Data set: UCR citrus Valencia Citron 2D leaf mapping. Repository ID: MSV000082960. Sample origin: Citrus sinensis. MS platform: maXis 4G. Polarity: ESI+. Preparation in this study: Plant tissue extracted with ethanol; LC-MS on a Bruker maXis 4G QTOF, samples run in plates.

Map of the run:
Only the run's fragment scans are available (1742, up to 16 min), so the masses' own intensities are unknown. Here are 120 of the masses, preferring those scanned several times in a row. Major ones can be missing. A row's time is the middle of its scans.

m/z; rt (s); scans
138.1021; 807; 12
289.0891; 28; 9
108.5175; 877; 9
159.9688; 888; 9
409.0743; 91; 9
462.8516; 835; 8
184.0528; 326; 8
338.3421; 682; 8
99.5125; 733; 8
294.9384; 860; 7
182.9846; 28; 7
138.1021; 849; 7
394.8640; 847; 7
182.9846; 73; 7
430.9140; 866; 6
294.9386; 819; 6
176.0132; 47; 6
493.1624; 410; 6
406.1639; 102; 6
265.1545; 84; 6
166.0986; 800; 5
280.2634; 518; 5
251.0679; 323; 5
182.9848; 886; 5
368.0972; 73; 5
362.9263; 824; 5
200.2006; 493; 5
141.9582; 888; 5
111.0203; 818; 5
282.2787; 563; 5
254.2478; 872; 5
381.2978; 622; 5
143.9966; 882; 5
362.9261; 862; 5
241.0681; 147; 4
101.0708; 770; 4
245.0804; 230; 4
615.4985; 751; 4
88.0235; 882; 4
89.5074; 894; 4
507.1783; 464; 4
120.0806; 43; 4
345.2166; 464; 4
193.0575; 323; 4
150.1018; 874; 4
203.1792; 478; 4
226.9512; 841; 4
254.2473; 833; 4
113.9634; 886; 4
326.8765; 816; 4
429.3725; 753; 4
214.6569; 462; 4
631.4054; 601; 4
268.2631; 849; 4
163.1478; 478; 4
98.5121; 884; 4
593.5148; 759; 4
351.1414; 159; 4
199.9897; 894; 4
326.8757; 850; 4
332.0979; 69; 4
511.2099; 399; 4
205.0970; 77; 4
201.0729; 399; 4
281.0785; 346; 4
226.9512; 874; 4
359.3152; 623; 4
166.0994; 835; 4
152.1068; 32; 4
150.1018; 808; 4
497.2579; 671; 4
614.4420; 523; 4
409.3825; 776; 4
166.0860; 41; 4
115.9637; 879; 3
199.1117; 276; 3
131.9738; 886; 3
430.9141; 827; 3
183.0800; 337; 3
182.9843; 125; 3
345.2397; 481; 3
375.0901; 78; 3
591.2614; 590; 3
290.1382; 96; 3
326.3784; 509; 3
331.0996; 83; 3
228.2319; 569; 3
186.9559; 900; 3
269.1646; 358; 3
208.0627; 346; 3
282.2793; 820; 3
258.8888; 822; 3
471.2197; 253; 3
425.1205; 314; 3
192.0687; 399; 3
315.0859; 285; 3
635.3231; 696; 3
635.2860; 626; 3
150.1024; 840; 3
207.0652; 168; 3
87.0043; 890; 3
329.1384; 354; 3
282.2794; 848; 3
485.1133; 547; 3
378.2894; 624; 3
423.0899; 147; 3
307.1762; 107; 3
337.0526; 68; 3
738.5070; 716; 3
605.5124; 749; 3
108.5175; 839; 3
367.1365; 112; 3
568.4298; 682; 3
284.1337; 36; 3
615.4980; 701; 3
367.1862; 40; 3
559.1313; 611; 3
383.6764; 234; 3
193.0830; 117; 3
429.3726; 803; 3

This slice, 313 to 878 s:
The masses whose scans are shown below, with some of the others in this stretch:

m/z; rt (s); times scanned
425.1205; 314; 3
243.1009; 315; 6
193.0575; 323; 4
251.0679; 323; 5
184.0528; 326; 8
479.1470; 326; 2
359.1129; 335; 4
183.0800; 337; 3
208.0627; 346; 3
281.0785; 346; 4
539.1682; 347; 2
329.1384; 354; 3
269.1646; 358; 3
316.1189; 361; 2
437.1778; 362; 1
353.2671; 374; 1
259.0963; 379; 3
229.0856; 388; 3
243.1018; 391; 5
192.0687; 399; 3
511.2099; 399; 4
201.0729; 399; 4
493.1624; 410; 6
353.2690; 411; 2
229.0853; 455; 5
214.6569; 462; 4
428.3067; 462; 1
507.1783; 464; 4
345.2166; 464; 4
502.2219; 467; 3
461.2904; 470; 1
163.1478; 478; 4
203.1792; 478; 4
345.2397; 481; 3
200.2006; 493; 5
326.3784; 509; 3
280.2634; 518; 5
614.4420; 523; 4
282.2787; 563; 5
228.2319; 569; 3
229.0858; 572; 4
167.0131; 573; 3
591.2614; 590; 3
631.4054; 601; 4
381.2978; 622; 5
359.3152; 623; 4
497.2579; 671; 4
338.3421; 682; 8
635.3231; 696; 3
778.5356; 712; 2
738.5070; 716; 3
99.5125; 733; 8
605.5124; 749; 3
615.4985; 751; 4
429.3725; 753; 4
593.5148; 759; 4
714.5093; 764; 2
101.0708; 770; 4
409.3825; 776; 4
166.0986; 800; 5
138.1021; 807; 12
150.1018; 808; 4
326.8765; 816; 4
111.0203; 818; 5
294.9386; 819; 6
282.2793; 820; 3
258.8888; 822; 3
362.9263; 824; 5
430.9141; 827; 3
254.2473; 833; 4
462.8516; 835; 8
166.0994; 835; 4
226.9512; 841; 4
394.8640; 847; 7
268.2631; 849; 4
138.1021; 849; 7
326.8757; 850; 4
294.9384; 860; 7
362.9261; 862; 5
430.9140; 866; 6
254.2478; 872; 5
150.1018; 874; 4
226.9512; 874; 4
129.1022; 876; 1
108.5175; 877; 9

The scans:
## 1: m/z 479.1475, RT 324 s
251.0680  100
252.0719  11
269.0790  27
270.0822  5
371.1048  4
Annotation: The ion is C28H24NaO6+. Likely class: Coumarins and derivatives.

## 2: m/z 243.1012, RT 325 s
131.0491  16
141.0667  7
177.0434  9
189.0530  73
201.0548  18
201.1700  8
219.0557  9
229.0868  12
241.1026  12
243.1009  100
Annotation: The ion is C15H15O3+. Likely class: Coumarins and derivatives.
Peak formulas, by exact mass: 243.1009 = precursor; 229.0868 = C14H13O3+ (CH2 lost); 201.0548 = C12H9O3+ (C3H6 lost); 189.0530 = C11H9O3+ (C4H6 lost); 131.0491 = C9H7O+

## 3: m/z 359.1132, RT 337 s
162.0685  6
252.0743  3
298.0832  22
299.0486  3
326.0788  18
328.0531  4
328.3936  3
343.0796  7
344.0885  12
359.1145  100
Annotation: Ion C19H19O7+, likely [M+H]+ of C19H18O7; structure open. Likely class: Flavonoids.
Candidates for C19H18O7 [M+H]+, with the chance of each: 0.18 COc1cc(OC)c2c(=O)c(O)c(-c3ccc(OC)c(OC)c3)oc2c1; 0.04 2-(4-hydroxy-3-methoxyphenyl)-3,6,7-trimethoxychromen-4-one, COc1cc(-c2oc3cc(OC)c(OC)cc3c(=O)c2OC)ccc1O; 0.78 none of these
Peak formulas, by exact mass: 359.1145 = precursor; 343.0796 = C18H15O7+ (CH4 lost)

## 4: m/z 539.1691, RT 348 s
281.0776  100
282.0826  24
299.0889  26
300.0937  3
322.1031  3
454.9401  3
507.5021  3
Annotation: The ion is C30H28NaO8+.
Peak formulas, by exact mass: 281.0776 = C15H14NaO4+

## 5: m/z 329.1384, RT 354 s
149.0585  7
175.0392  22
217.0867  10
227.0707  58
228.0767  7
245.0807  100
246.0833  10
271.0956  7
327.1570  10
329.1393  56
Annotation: The ion is C19H21O5+.
Candidates for C19H22O6 [M+H-H2O]+, with the chance of each: 0.13 CC(C)CC(=O)OC1C(O)c2c(ccc3ccc(=O)oc23)OC1(C)C; 0.87 none of these
Peak formulas, by exact mass: 329.1393 = precursor; 271.0956 = C16H15O4+ (C3H6O lost); 245.0807 = C14H13O4+ (C5H8O lost); 227.0707 = C14H11O3+; 217.0867 = C13H13O3+; 175.0392 = C10H7O3+; 149.0585 = C9H9O2+

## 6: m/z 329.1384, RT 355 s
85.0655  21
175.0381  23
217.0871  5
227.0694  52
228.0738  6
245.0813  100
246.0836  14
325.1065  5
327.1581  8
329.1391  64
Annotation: The ion is C19H21O5+. Likely class: Coumarins and derivatives.
Candidates for C19H22O6 [M+H-H2O]+, with the chance of each: 0.13 CC(C)CC(=O)OC1C(O)c2c(ccc3ccc(=O)oc23)OC1(C)C; 0.87 none of these
Peak formulas, by exact mass: 329.1391 = precursor; 245.0813 = C14H13O4+ (C5H8O lost); 227.0694 = C14H11O3+; 217.0871 = C13H13O3+; 175.0381 = C10H7O3+; 85.0655 = C5H9O+

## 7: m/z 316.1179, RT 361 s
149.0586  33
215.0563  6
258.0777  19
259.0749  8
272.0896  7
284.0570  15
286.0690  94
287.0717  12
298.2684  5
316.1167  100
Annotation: Ion C17H18NO5+, likely [M+H]+ of C17H17NO5; structure open. Likely class: Quinolines and derivatives.
Peak formulas, by exact mass: 316.1167 = precursor; 286.0690 = C15H12NO5+ (C2H6 lost); 272.0896 = C15H14NO4+ (C2H4O lost); 258.0777 = C14H12NO4+ (C3H6O lost); 149.0586 = C9H9O2+

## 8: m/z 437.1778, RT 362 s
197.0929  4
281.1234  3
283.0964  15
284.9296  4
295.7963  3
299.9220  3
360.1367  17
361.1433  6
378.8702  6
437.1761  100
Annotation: Tentative composition C30H21N4+. A better scan would help confirm this.

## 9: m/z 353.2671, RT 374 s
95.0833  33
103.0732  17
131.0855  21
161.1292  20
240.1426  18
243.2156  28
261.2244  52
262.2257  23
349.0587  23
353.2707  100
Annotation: The ion is C21H37O4+. A better scan would help confirm this. Much of the strong signal is not assigned to this ion.

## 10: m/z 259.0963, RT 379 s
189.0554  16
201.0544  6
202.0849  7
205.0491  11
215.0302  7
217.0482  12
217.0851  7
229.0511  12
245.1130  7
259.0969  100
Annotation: The ion is C15H15O4+.
Peak formulas, by exact mass: 259.0969 = precursor; 229.0511 = C13H9O4+ (C2H6 lost); 217.0851 = C13H13O3+ (C2H2O lost); 217.0482 = C12H9O4+ (C3H6 lost); 205.0491 = C11H9O4+ (C4H6 lost); 201.0544 = C12H9O3+ (C3H6O lost); 189.0554 = C11H9O3+ (C4H6O lost)

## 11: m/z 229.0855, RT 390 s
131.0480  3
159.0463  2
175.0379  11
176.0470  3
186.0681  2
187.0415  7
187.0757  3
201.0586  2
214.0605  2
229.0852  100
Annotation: The ion is C14H13O3+. Likely class: Coumarins and derivatives.
Peak formulas, by exact mass: 229.0852 = precursor; 187.0757 = C12H11O2+ (C2H2O lost); 175.0379 = C10H7O3+ (C4H6 lost); 131.0480 = C9H7O+ (C5H6O2 lost)

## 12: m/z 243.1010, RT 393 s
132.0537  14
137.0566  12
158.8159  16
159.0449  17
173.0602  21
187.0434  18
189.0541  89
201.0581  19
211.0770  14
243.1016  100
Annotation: The ion is C15H15O3+. Likely class: Coumarins and derivatives.
Candidates, with the chance of each: 0.21 Auraptenol, C=C(C)C(O)Cc1c(OC)ccc2ccc(=O)oc12 as [M+H-H2O]+; 0.03 Meranzin, COc1ccc2ccc(=O)oc2c1CC(O)C(C)(C)O as [M+H-2H2O]+; 0.76 none of these
Peak formulas, by exact mass: 243.1016 = precursor; 211.0770 = C14H11O2+ (CH4O lost); 189.0541 = C11H9O3+ (C4H6 lost); 173.0602 = C11H9O2+ (C4H6O lost); 159.0449 = C10H7O2+ (C5H8O lost)

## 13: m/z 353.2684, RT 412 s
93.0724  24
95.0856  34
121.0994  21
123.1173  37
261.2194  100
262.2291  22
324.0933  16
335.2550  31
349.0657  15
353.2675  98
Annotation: The ion is C21H37O4+.
Peak formulas, by exact mass: 353.2675 = precursor; 335.2550 = C21H35O3+ (H2O lost); 261.2194 = C18H29O+ (C3H8O3 lost); 123.1173 = C9H15+; 95.0856 = C7H11+

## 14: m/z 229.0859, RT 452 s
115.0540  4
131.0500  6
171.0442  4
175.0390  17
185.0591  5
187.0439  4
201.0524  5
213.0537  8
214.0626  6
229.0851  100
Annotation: Ion C14H13O3+, likely [M+H]+ of C14H12O3; structure open.
Candidates for C14H12O3 [M+H]+, with the chance of each: 0.07 angenomalin, C=C(C)C1Cc2c(ccc3ccc(=O)oc23)O1; 0.06 Xanthyletin, CC1(C)C=Cc2cc3ccc(=O)oc3cc2O1; 0.03 Seselin, CC1(C)C=Cc2c(ccc3ccc(=O)oc23)O1; 0.84 none of these
Peak formulas, by exact mass: 229.0851 = precursor; 213.0537 = C13H9O3+ (CH4 lost); 185.0591 = C12H9O2+ (C2H4O lost); 175.0390 = C10H7O3+ (C4H6 lost); 171.0442 = C11H7O2+ (C3H6O lost); 131.0500 = C9H7O+ (C5H6O2 lost); 115.0540 = C9H7+

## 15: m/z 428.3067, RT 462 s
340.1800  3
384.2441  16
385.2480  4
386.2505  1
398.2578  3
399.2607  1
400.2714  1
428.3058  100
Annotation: The ion is C29H38N3+.
Candidates for C29H38N3 [M]+, with the chance of each: 0.07 CCNc1ccc(C(=C2C=CC(=[N+](CC)CC)C=C2)c2ccc(N(CC)CC)cc2)cc1; 0.06 CCN(CC)c1ccc(C(=C2C=CC(=[N+](C)C)C=C2)c2ccc(N(CC)CC)cc2)cc1; 0.87 none of these
Peak formulas, by exact mass: 428.3058 = precursor; 400.2714 = C27H34N3+ (C2H4 lost); 398.2578 = C27H32N3+ (C2H6 lost); 384.2441 = C26H30N3+ (C3H8 lost)

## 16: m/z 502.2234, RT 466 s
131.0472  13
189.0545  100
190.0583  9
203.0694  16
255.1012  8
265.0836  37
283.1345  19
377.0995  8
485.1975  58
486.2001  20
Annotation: Ion C30H32NO6+, likely [M+NH4]+ of C30H28O6; structure open. Likely class: Coumarins and derivatives.
Peak formulas, by exact mass: 485.1975 = C30H29O6+ (NH3 lost); 377.0995 = C22H17O6+; 283.1345 = C18H19O3+; 265.0836 = C17H13O3+; 255.1012 = C16H15O3+; 203.0694 = C12H11O3+; 189.0545 = C11H9O3+

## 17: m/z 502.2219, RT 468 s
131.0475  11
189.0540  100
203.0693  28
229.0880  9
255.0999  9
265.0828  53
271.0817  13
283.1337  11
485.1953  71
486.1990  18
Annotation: Ion C30H32NO6+, likely [M+NH4]+ of C30H28O6; structure open. Likely class: Coumarins and derivatives.
Peak formulas, by exact mass: 485.1953 = C30H29O6+ (NH3 lost); 283.1337 = C18H19O3+; 255.0999 = C16H15O3+; 203.0693 = C12H11O3+; 189.0540 = C11H9O3+

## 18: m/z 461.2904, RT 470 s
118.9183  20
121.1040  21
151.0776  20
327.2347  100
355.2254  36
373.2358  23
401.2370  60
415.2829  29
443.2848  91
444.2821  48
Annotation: Tentative composition C27H41O6+. A better scan would help confirm this. Much of the strong signal is not assigned to this ion.

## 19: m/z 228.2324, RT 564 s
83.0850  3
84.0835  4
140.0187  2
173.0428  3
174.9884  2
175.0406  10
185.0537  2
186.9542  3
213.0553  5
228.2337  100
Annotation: Tentative composition C14H30NO+. A better scan would help confirm this.

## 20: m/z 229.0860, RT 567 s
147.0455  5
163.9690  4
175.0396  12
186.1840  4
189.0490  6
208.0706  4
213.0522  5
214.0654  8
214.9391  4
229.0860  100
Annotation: The ion is C14H13O3+.

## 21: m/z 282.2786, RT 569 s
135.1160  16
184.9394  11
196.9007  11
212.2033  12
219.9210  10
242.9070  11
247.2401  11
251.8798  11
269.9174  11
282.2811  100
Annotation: Tentative composition C18H36NO+.

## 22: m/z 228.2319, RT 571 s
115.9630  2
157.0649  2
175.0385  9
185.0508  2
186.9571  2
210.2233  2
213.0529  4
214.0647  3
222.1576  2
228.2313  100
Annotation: Tentative composition C14H30NO+. A better scan would help confirm this.

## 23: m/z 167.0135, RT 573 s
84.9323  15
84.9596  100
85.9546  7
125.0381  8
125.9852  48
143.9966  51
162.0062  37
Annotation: Reads as inorganic or metal-containing ion.

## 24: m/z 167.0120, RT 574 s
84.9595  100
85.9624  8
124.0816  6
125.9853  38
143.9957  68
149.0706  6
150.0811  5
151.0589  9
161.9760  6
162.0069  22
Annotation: Reads as inorganic or metal-containing ion.

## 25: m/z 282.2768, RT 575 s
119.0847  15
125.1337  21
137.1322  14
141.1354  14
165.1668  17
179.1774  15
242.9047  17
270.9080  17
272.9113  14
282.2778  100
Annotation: The ion is C18H36NO+. A better scan would help confirm this.

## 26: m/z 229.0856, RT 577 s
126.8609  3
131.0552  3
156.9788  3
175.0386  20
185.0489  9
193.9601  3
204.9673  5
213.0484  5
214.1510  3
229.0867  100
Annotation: Tentative composition C14H13O3+.

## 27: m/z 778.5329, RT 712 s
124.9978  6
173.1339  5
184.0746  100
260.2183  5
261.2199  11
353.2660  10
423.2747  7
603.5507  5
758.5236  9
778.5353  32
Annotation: Tentatively the lipid PC 36:6 (C44H76NO8P, [M+H]+).
Peak formulas, by exact mass: 778.5353 = precursor; 353.2660 = C21H37O4+; 261.2199 = C18H29O+

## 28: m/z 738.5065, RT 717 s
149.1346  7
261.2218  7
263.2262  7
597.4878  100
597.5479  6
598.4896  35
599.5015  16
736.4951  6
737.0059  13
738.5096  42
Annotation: Lipid: PE 36:5 (C41H72NO8P, [M+H]+). Sum composition; the individual chains are not resolved.
Peak formulas, by exact mass: 738.5096 = precursor; 599.5015 = C39H67O4+; 597.4878 = C39H65O4+; 261.2218 = C18H29O+

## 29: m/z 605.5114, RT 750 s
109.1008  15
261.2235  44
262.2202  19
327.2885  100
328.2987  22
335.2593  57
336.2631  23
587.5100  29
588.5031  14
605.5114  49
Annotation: Ion C38H69O5+, likely [M+H]+ of C38H68O5; structure open.
Peak formulas, by exact mass: 605.5114 = precursor; 335.2593 = C21H35O3+; 327.2885 = C20H39O3+; 109.1008 = C8H13+

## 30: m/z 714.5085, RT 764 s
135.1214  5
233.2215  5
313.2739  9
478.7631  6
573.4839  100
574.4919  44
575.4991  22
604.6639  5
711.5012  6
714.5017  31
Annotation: [M+H]+ of PE 34:3, C39H72NO8P (rule-based lipid annotation). Only the total of carbons and double bonds is known.
Peak formulas, by exact mass: 714.5017 = precursor; 574.4919 = C33H69NO4P+; 573.4839 = C37H65O4+; 313.2739 = C19H37O3+

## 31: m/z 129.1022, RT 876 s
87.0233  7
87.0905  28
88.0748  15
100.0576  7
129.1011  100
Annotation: The ion is C6H13N2O+.
Peak formulas, by exact mass: 129.1011 = precursor; 88.0748 = C4H10NO+ (C2H3N lost); 87.0905 = C4H11N2+ (C2H2O lost)

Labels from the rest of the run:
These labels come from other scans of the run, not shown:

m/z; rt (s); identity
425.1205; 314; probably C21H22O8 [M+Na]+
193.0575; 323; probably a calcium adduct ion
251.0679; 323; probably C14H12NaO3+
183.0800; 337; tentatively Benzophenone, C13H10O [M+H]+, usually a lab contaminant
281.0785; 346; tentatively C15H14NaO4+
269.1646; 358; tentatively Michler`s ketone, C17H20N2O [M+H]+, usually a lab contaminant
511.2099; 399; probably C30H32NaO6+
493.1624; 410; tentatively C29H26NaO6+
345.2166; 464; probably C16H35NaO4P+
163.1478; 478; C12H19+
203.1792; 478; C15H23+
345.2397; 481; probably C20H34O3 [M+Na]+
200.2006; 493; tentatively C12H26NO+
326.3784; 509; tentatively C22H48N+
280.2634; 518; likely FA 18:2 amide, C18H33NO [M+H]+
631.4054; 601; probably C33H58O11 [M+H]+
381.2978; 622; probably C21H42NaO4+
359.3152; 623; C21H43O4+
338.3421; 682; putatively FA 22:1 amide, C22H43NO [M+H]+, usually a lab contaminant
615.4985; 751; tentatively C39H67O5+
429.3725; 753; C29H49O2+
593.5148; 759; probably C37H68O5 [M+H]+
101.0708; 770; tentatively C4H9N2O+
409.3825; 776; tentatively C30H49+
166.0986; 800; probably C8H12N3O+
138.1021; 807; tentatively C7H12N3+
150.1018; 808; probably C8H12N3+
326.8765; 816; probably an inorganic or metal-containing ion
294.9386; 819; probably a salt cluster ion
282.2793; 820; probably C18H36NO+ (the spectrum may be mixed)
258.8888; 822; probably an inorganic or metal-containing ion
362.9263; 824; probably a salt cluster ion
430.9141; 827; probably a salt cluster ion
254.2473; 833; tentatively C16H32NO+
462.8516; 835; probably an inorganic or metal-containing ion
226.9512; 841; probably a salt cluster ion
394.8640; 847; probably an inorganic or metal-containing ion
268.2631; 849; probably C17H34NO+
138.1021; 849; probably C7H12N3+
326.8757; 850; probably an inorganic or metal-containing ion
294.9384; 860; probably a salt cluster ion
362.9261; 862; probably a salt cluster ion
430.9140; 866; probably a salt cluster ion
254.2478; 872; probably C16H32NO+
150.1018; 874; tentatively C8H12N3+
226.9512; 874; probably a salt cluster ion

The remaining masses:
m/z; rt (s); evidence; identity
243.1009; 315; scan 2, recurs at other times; C15H15O3+ (perhaps background, or a peak's tail)
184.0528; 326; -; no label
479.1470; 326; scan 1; C28H24NaO6+
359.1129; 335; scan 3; probably C19H18O7 [M+H]+
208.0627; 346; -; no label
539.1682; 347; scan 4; C30H28NaO8+
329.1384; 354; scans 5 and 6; C19H21O5+
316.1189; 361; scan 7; probably C17H17NO5 [M+H]+
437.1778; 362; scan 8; tentatively C30H21N4+
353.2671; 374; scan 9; probably C21H37O4+ (the spectrum may be mixed)
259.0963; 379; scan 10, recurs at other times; C15H15O4+ (perhaps background, or a peak's tail)
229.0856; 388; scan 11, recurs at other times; C14H13O3+ (perhaps background, or a peak's tail)
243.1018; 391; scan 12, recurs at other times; C15H15O3+ (perhaps background, or a peak's tail)
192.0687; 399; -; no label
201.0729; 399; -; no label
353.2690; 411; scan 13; C21H37O4+
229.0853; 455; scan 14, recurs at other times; probably C14H12O3 [M+H]+ (perhaps background, or a peak's tail)
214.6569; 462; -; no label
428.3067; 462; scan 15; C29H38N3+
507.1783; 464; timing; probably [M+Na]+ of the molecule that gives 502.2219 (C30H28O6)
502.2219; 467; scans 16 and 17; probably C30H28O6 [M+NH4]+
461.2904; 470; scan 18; tentatively C27H41O6+ (the spectrum may be mixed)
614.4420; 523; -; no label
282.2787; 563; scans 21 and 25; tentatively C18H36NO+
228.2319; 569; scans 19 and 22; tentatively C14H30NO+
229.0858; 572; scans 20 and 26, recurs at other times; probably C14H13O3+ (perhaps background, or a peak's tail)
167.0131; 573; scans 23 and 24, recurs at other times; probably an inorganic or metal-containing ion (perhaps background, or a peak's tail)
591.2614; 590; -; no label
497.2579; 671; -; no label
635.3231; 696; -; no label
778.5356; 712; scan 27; tentatively PC 36:6, C44H76NO8P [M+H]+
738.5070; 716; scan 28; PE 36:5, C41H72NO8P [M+H]+
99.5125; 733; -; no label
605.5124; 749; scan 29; probably C38H68O5 [M+H]+
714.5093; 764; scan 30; PE 34:3, C39H72NO8P [M+H]+
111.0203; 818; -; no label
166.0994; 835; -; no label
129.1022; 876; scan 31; C6H13N2O+
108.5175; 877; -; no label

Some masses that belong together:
- At 467 s, 2 masses probably come from one molecule, C30H28O6: 502.2219 [M+NH4]+ and 507.1783 [M+Na]+.